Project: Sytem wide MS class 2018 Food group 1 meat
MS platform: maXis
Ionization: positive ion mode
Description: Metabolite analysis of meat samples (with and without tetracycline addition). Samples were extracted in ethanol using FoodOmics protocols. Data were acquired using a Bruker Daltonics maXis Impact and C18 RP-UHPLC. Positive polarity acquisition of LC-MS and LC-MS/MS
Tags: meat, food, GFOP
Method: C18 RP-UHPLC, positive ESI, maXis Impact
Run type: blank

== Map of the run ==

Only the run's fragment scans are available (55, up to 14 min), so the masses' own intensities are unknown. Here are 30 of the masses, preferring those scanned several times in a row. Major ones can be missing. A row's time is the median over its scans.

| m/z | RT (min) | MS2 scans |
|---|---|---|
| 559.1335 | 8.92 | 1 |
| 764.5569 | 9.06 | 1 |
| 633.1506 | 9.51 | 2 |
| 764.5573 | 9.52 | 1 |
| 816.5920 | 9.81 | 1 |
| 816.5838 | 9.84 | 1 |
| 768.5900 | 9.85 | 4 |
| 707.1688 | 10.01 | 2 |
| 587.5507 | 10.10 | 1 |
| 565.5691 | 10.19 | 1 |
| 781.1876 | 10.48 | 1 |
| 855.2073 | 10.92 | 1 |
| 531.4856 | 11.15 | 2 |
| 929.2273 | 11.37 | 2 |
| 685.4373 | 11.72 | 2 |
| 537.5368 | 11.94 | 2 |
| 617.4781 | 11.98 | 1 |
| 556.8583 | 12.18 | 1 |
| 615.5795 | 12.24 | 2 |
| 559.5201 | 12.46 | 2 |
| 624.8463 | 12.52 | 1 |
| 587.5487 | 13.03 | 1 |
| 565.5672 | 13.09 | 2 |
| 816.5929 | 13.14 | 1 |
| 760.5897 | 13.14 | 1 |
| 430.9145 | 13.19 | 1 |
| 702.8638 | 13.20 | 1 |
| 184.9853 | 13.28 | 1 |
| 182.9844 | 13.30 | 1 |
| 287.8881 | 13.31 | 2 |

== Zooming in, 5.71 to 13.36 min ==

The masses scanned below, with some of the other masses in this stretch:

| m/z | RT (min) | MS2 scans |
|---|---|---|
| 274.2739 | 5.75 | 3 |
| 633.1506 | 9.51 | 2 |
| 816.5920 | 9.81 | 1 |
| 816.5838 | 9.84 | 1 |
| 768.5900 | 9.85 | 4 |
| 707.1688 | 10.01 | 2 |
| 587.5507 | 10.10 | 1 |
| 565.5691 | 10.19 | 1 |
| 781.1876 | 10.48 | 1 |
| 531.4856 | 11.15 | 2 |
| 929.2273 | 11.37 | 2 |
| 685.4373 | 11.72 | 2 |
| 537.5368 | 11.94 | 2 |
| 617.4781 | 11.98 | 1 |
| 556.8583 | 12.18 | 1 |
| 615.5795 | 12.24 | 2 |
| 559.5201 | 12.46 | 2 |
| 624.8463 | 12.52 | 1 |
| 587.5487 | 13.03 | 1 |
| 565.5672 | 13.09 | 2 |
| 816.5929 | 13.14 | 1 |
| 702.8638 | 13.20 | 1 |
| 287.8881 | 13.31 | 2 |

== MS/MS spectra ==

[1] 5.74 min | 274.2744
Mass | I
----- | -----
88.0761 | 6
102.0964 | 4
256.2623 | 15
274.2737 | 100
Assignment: The ion is C16H36NO2+. (p = 1.00).
Assigned peaks:
- 88.0761: C4H10NO+
- 256.2623: C16H34NO+ (H2O lost)
- 274.2737: C16H36NO2+ (precursor)

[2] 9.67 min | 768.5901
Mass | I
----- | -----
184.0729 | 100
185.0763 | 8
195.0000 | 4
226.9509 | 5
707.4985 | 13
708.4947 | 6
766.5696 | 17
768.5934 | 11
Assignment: Tentatively the lipid PC 36:2 (C44H84NO8P, [M+H-H2O]+). Another ion of the same compound would help confirm this. (p = 0.53).
Assigned peaks:
- 184.0729: C5H15NO4P+
- 768.5934: C44H83NO7P+ (precursor)

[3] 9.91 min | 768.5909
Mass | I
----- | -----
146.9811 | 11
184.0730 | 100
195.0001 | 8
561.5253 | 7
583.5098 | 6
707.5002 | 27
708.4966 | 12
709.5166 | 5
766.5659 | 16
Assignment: Ion formula probably C44H83NO7P+. A better scan would help confirm this. (p = 0.77).
Assigned peaks:
- 184.0730: C5H15NO4P+
- 561.5253: C37H69O3+
- 583.5098: C39H67O3+
- 709.5166: C41H74O7P+ (C3H9N lost)

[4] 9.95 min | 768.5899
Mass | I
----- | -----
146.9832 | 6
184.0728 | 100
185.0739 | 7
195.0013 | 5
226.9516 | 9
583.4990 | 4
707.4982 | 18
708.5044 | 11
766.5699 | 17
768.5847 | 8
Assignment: Ion formula probably C44H83NO7P+. Another ion of the same compound would help confirm this. (p = 0.63).
Assigned peaks:
- 184.0728: C5H15NO4P+
- 768.5847: C44H83NO7P+ (precursor)

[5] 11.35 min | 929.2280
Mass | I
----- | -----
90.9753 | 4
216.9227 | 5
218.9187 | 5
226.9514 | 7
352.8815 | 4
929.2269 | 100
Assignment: Likely siloxane background ion. A better scan would help confirm this. (p = 0.93)

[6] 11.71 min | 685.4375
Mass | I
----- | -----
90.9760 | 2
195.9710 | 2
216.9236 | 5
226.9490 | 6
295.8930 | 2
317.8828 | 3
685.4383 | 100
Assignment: The ion is C42H63NaO4P+. Another ion of the same compound would help confirm this.

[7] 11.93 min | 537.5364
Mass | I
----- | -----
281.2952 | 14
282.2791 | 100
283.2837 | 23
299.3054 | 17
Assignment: [M+H]+ of C34H68N2O2; a weak lead is N-[2-(hexadecanoylamino)ethyl]hexadecanamide, CCCCCCCCCCCCCCCC(=O)NCCNC(=O)CCCCCCCCCCCCCCC or something close to it. (p = 0.68). Class: Fatty Acyls.
Assigned peaks:
- 281.2952: C18H37N2+
- 282.2791: C18H36NO+
- 299.3054: C18H39N2O+

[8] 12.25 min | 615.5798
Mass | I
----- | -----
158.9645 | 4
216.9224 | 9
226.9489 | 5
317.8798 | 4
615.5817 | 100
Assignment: Likely inorganic or metal-containing ion. (p = 0.65)

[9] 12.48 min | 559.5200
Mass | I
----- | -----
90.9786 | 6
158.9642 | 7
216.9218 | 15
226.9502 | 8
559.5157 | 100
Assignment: Likely inorganic or metal-containing ion. (p = 0.80)

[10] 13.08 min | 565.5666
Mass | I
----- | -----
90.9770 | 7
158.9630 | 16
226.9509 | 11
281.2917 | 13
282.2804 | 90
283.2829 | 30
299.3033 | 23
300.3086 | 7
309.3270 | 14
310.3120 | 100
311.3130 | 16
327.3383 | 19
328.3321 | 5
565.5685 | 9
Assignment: [M+H]+ of C36H72N2O2; probably N-[2-(hexadecanoylamino)ethyl]octadecanamide, CCCCCCCCCCCCCCCCCC(=O)NCCNC(=O)CCCCCCCCCCCCCCC or a near isomer. (p = 0.73). Class: Fatty Acyls. A better scan would help confirm this.
Assigned peaks:
- 282.2804: C18H36NO+
- 309.3270: C20H41N2+
- 310.3120: C20H40NO+
- 327.3383: C20H43N2O+
- 565.5685: C36H73N2O2+ (precursor)

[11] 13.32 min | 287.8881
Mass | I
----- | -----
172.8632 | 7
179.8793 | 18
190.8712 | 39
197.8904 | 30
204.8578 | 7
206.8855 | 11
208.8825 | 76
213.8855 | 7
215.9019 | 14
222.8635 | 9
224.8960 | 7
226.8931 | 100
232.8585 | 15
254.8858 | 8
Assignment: Likely inorganic or metal-containing ion. (p = 0.80)

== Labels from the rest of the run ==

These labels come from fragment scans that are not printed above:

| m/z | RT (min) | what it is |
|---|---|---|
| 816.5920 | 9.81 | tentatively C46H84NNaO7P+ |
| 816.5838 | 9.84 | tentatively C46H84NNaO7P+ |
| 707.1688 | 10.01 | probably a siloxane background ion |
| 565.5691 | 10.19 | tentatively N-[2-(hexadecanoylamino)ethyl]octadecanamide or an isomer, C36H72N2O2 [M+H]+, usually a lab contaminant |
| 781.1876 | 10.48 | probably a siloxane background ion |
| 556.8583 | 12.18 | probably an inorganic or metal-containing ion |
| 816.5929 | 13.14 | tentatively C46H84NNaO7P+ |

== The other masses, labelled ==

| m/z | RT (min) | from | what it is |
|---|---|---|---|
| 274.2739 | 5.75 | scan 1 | C16H36NO2+ |
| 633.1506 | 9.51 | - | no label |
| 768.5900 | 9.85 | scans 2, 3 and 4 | tentatively PC 36:2, C44H84NO8P [M+H-H2O]+ |
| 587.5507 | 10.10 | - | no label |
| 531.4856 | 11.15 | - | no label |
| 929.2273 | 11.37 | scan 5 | probably a siloxane background ion |
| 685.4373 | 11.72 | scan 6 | probably C42H63NaO4P+ |
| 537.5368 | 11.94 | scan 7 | tentatively N-[2-(hexadecanoylamino)ethyl]hexadecanamide or an isomer, C34H68N2O2 [M+H]+, usually a lab contaminant |
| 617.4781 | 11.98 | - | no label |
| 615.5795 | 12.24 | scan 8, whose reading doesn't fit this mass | no label |
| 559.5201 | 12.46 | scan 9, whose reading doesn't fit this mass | no label |
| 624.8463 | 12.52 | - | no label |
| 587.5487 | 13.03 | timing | probably [M+Na]+ of the molecule that gives 565.5672 (likely N-[2-(hexadecanoylamino)ethyl]octadecanamide or an isomer), usually a lab contaminant |
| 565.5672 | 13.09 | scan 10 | likely N-[2-(hexadecanoylamino)ethyl]octadecanamide or an isomer, C36H72N2O2 [M+H]+, usually a lab contaminant |
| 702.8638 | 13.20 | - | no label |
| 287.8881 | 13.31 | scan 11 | probably an inorganic or metal-containing ion |

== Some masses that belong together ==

- At 13.09 min, 2 masses probably come from one molecule, likely N-[2-(hexadecanoylamino)ethyl]octadecanamide or an isomer (C36H72N2O2), usually a lab contaminant: 565.5672 [M+H]+ and 587.5487 [M+Na]+.